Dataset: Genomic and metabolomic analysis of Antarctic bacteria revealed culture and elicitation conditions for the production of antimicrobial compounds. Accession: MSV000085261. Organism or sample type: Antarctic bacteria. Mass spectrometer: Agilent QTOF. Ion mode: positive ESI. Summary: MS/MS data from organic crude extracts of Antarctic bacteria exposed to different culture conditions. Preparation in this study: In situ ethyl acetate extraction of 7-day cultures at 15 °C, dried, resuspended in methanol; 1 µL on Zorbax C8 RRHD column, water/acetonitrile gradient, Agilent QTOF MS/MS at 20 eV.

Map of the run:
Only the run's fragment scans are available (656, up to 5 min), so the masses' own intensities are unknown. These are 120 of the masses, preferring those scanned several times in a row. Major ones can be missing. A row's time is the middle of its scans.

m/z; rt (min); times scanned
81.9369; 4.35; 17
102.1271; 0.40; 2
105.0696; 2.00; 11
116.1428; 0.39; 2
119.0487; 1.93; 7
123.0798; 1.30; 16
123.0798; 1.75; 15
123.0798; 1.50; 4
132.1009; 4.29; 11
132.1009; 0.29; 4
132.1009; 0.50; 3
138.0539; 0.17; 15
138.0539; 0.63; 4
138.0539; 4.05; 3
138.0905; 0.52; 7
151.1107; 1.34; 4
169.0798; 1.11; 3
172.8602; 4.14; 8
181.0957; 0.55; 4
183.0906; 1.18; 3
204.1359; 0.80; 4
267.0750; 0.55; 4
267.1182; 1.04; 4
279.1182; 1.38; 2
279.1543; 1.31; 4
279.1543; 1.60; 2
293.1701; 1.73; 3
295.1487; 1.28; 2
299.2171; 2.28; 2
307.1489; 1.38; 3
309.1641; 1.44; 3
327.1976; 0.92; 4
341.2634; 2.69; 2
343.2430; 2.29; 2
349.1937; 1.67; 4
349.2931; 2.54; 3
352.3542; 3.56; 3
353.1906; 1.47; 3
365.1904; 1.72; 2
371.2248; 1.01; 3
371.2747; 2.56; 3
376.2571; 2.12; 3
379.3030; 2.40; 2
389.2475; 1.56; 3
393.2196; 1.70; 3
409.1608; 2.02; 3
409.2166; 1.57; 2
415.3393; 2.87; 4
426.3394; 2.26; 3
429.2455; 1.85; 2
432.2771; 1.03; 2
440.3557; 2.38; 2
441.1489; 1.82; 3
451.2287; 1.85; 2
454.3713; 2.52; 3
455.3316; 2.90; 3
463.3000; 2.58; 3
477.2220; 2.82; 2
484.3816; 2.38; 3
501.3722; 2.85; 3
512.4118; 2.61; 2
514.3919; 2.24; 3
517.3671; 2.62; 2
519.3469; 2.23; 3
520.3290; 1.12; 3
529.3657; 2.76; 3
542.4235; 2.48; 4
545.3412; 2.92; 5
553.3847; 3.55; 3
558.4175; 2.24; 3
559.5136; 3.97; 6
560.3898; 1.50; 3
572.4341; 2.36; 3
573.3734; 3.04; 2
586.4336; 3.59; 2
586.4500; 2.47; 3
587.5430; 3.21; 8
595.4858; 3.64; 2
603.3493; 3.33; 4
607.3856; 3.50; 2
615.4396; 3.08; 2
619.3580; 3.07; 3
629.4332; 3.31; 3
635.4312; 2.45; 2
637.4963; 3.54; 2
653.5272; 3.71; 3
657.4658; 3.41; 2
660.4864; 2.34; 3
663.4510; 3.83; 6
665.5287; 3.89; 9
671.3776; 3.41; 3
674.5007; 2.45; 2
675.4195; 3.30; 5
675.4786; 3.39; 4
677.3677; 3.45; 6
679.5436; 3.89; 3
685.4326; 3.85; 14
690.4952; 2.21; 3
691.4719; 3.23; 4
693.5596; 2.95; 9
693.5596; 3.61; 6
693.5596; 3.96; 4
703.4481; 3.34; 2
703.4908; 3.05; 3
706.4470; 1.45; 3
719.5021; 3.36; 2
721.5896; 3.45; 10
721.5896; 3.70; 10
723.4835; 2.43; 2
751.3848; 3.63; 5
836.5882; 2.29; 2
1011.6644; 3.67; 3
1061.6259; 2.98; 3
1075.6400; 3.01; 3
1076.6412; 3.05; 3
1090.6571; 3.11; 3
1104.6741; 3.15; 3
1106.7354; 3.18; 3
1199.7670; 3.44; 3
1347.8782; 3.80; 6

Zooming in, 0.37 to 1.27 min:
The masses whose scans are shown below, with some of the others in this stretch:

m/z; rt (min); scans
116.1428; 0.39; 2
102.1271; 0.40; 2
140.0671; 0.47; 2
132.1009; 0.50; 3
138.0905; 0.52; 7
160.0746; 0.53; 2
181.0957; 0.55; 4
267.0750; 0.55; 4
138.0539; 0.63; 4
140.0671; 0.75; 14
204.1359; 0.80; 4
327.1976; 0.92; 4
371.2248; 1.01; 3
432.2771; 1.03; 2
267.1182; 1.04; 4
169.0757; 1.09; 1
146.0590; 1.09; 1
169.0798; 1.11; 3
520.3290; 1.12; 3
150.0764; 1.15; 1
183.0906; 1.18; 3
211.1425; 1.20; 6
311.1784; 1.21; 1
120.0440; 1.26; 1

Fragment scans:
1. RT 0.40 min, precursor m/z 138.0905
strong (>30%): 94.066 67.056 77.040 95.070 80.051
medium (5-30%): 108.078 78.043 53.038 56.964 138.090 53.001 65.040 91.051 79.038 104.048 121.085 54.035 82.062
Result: The ion is C8H12NO+. A better scan would help confirm this. Much of the strong signal is not assigned to this ion.

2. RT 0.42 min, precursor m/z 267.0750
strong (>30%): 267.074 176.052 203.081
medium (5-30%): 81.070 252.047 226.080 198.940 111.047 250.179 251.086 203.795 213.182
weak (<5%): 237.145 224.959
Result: Tentative composition C10H16N2NaO3S+. A better scan would help confirm this.

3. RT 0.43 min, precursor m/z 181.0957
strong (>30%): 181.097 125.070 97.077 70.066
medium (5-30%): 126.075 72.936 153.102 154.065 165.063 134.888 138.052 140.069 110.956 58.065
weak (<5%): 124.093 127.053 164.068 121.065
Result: The ion is C9H13N2O2+. A better scan would help confirm this.
Peaks: 58.065 C3H8N+ | 70.066 C4H8N+ | 97.077 C5H9N2+ loss of C4H4O2 | 125.070 C6H9N2O+ loss of C3H4O | 140.069 C7H10NO2+ loss of C2H3N | 153.102 C8H13N2O+ loss of CO | 181.097 C9H13N2O2+ precursor

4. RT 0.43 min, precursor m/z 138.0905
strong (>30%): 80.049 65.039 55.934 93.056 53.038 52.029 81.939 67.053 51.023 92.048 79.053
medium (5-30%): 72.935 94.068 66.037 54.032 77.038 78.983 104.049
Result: C8H12NO+; most likely C8H11NO as [M+H]+. No structure assigned. A better scan would help confirm this.
Ranked candidates for C8H11NO [M+H]+: 4-Methoxy-2-methylaniline, COc1ccc(N)c(C)c1 0.21 | 1,2,3,4,5,6-hexahydro-7H-cyclopenta[b]pyridin-7-one, O=C1CCC2=C1NCCC2 0.03 | none of these 0.76
Peaks: 51.023 C4H3+ loss of C4H9NO | 53.038 C4H5+ loss of C4H7NO | 54.032 C3H4N+ loss of C5H8O | 65.039 C5H5+ loss of C3H7NO | 67.053 C5H7+ loss of C3H5NO | 77.038 C6H5+ loss of C2H7NO | 79.053 C6H7+ loss of C2H5NO | 80.049 C5H6N+ loss of C3H6O | 92.048 C6H6N+ loss of C2H6O | 104.049 C7H6N+

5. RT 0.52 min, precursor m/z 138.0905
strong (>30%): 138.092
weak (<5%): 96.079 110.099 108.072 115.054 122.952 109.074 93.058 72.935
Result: Tentative composition C8H12NO+.

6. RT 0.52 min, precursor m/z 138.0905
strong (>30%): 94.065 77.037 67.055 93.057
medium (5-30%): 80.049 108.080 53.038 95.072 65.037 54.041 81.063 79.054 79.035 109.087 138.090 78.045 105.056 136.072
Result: C8H12NO+; most likely C8H11NO as [M+H]+. No structure assigned.
Peaks: 53.038 C4H5+ loss of C4H7NO | 65.037 C5H5+ loss of C3H7NO | 67.055 C5H7+ loss of C3H5NO | 77.037 C6H5+ loss of C2H7NO | 79.054 C6H7+ loss of C2H5NO | 80.049 C5H6N+ loss of C3H6O | 94.065 C6H8N+ loss of C2H4O | 108.080 C7H10N+ loss of CH2O | 138.090 C8H12NO+ precursor

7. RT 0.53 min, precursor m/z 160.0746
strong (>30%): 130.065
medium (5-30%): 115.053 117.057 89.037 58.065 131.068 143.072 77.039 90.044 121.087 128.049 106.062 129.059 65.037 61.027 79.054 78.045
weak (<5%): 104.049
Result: [M+H]+ of C10H9NO; best candidate, uncertain: quinolin-4-ylmethanol, OCc1ccnc2ccccc12.
Ranked candidates for C10H9NO [M+H]+: quinolin-4-ylmethanol, OCc1ccnc2ccccc12 0.54 | none of these 0.46
Peaks: 65.037 C5H5+ loss of C5H5NO | 77.039 C6H5+ loss of C4H5NO | 79.054 C6H7+ loss of C4H3NO | 89.037 C7H5+ loss of C3H5NO | 104.049 C7H6N+ loss of C3H4O | 115.053 C9H7+ loss of CH3NO | 128.049 C9H6N+ loss of CH4O | 130.065 C9H8N+ loss of CH2O

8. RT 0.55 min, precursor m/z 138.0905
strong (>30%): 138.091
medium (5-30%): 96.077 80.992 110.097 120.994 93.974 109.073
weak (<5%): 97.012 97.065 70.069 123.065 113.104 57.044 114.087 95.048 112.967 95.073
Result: C8H12NO+; most likely C8H11NO as [M+H]+. No structure assigned.

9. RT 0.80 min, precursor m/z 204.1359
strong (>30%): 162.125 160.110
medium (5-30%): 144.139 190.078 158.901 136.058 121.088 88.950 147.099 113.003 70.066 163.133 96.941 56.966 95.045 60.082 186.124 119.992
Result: Precursor loses C2H2O to 162.125. Low-mass fragments fit 70.066 C4H8N+, 60.082 C3H10N+.

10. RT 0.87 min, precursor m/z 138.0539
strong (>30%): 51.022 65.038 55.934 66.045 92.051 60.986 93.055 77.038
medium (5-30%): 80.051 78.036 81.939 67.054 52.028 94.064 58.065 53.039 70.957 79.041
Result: The ion is C7H8NO2+. Likely class: Pyridines and derivatives.
Peaks: 51.022 C4H3+ loss of C3H5NO2 | 53.039 C4H5+ loss of C3H3NO2 | 65.038 C5H5+ loss of C2H3NO2 | 67.054 C5H7+ loss of C2HNO2 | 77.038 C6H5+ loss of CH3NO2 | 94.064 C6H8N+ loss of CO2

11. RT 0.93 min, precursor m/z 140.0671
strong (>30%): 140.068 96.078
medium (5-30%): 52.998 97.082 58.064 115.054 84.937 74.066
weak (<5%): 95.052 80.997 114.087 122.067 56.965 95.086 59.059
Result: Tentative composition C5H11NNaO2+. A better scan would help confirm this.
Peaks: 52.998 CH2NaO+ loss of C4H9NO | 58.064 C3H8N+ loss of C2H3NaO2 | 96.078 C4H11NNa+ loss of CO2 | 140.068 C5H11NNaO2+ precursor

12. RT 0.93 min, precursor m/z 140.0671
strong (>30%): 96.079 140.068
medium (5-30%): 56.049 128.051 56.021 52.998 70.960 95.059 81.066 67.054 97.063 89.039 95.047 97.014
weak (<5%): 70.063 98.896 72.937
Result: C5H11NNaO2+; most likely C5H11NO2 as [M+Na]+. No structure assigned. A better scan would help confirm this.
Peaks: 52.998 CH2NaO+ loss of C4H9NO | 56.049 C3H6N+ loss of C2H5NaO2 | 67.054 C5H7+ | 95.047 C4H8NaO+ loss of CH3NO | 96.079 C4H11NNa+ loss of CO2 | 97.063 C4H10NaO+ loss of HNCO | 140.068 C5H11NNaO2+ precursor

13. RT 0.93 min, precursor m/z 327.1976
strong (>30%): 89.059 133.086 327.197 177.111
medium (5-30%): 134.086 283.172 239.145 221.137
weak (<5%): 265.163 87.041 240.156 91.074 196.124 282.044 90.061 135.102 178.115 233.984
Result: heptaethylene glycol, OCCOCCOCCOCCOCCOCCOCCO; C14H30O8, [M+H]+. No standard was run. Likely class: Organooxygen compounds.
Ranked candidates for C14H30O8 [M+H]+: heptaethylene glycol, OCCOCCOCCOCCOCCOCCOCCO 0.95 | none of these 0.05
Peaks: 89.059 C4H9O2+ (*CCOCCO) | 133.086 C6H13O3+ (*CCOCCOCCO) | 177.111 C8H17O4+ (*CCOCCOCCOCCO) | 221.137 C10H21O5+ (*CCOCCOCCOCCOCCO) | 265.163 C12H25O6+ (*CCOCCOCCOCCOCCOCCO) | 283.172 C12H27O7+ loss of C2H4O | 327.197 C14H31O8+ precursor

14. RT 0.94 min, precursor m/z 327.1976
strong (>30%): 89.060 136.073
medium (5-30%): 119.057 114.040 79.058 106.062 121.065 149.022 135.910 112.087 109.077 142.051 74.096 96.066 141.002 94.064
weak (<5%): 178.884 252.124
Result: [M+H]+ of C14H30O8, probably heptaethylene glycol, OCCOCCOCCOCCOCCOCCOCCO. Likely class: Organooxygen compounds. A better scan would help confirm this.
Ranked candidates for C14H30O8 [M+H]+: heptaethylene glycol, OCCOCCOCCOCCOCCOCCOCCO 0.86 | none of these 0.14
Peaks: 89.060 C4H9O2+ (*CCOCCO) | 121.065 C8H9O+

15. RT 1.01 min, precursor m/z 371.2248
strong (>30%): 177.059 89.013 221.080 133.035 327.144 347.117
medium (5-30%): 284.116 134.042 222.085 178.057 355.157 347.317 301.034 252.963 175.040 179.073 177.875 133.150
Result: The ion is C16H35O9+. A better scan would help confirm this. Much of the strong signal is not assigned to this ion.

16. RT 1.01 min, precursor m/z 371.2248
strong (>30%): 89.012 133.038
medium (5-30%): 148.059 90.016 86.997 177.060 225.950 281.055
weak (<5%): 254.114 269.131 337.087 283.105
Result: The ion is C16H35O9+. A better scan would help confirm this. Much of the strong signal is not assigned to this ion.

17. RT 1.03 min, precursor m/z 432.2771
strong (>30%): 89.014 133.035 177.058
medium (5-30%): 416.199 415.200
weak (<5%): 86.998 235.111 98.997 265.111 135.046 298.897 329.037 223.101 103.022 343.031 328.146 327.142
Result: The ion is C18H42NO10+. A better scan would help confirm this.

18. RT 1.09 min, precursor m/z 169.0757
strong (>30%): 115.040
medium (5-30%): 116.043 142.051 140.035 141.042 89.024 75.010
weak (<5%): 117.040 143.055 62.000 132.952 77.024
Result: C11H9N2+; most likely C11H8N2 as [M+H]+. No structure assigned.
Ranked candidates for C11H8N2 [M+H]+: Norharman, c1ccc2c(c1)[nH]c1cnccc12 0.38 | 5-Carboline, c1ccc2c(c1)[nH]c1ccncc12 0.05 | Carboline, c1ccc2c(c1)[nH]c1ncccc12 0.04 | N#CC1C2=CC=NC2=CC2=CCC21 0.03 | none of these 0.50

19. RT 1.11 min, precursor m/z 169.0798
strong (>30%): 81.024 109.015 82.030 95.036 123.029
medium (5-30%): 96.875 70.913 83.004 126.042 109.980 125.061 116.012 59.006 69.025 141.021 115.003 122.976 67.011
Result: No annotation.

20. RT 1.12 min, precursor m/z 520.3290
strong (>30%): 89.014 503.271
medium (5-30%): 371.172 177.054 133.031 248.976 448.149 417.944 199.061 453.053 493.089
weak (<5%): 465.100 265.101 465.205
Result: Tentative composition C22H50NO12+. A better scan would help confirm this. Much of the strong signal is not assigned to this ion.

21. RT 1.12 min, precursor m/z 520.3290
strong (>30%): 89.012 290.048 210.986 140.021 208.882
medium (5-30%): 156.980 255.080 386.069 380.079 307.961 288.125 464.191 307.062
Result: Tentative composition C22H50NO12+. A better scan would help confirm this. Much of the strong signal is not assigned to this ion.

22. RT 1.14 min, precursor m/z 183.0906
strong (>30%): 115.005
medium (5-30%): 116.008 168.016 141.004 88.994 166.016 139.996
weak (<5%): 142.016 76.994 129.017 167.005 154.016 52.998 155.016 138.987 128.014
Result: The ion is C12H11N2+. A better scan would help confirm this. Much of the strong signal is not assigned to this ion.

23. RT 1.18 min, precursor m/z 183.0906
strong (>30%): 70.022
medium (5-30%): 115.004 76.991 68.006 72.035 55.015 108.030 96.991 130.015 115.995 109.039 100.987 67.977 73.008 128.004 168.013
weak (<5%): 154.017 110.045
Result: The ion is C12H11N2+. A better scan would help confirm this. Much of the strong signal is not assigned to this ion.

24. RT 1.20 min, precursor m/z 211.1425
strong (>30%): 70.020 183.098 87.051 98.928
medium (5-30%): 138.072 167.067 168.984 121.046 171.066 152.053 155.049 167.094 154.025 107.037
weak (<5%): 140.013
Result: Tentative composition C11H19N2O2+. A better scan would help confirm this.

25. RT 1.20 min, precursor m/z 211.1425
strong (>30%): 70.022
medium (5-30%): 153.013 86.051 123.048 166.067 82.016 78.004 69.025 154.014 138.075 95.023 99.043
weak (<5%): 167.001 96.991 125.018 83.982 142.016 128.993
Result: The ion is C11H19N2O2+. A better scan would help confirm this. Much of the strong signal is not assigned to this ion.

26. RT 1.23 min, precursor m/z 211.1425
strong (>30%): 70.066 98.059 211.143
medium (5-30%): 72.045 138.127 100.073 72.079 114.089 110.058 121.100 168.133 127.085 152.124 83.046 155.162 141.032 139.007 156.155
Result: [M+H]+ of C11H18N2O2; a weak lead is Cyclo(proline-leucine), CC(C)CC1NC(=O)C2CCCN2C1=O or something close to it.
Peaks: 70.066 C4H8N+ | 72.045 C3H6NO+ | 72.079 C4H10N+ | 98.059 C5H8NO+ | 121.100 C9H13+ loss of C2H6N2O2 | 127.085 C6H11N2O+ loss of C5H8O | 138.127 C9H16N+ loss of C2H3NO2 | 211.143 C11H19N2O2+ precursor

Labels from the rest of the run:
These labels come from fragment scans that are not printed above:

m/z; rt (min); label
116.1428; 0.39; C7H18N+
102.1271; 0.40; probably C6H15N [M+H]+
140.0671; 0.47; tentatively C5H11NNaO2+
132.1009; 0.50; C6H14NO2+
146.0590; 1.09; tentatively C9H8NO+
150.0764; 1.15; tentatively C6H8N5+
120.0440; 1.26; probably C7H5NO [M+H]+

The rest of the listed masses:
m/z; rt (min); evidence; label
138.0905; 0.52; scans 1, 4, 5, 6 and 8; probably C8H11NO [M+H]+
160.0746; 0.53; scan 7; tentatively quinolin-4-ylmethanol, C10H9NO [M+H]+
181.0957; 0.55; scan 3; probably C9H13N2O2+
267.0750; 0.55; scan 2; tentatively C10H16N2NaO3S+
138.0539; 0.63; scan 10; C7H8NO2+
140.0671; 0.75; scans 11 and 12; probably C5H11NO2 [M+Na]+
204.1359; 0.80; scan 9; unknown
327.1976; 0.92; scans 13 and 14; heptaethylene glycol, C14H30O8 [M+H]+, usually a lab contaminant
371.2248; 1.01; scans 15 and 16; probably C16H35O9+ (the spectrum may be mixed)
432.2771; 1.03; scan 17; probably C18H42NO10+
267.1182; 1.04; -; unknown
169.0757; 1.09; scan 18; probably C11H8N2 [M+H]+
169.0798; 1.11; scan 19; unknown
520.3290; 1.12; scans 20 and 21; tentatively C22H50NO12+ (the spectrum may be mixed)
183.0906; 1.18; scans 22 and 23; probably C12H11N2+ (the spectrum may be mixed)
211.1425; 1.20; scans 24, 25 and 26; tentatively Cyclo(proline-leucine) or an isomer, C11H18N2O2 [M+H]+
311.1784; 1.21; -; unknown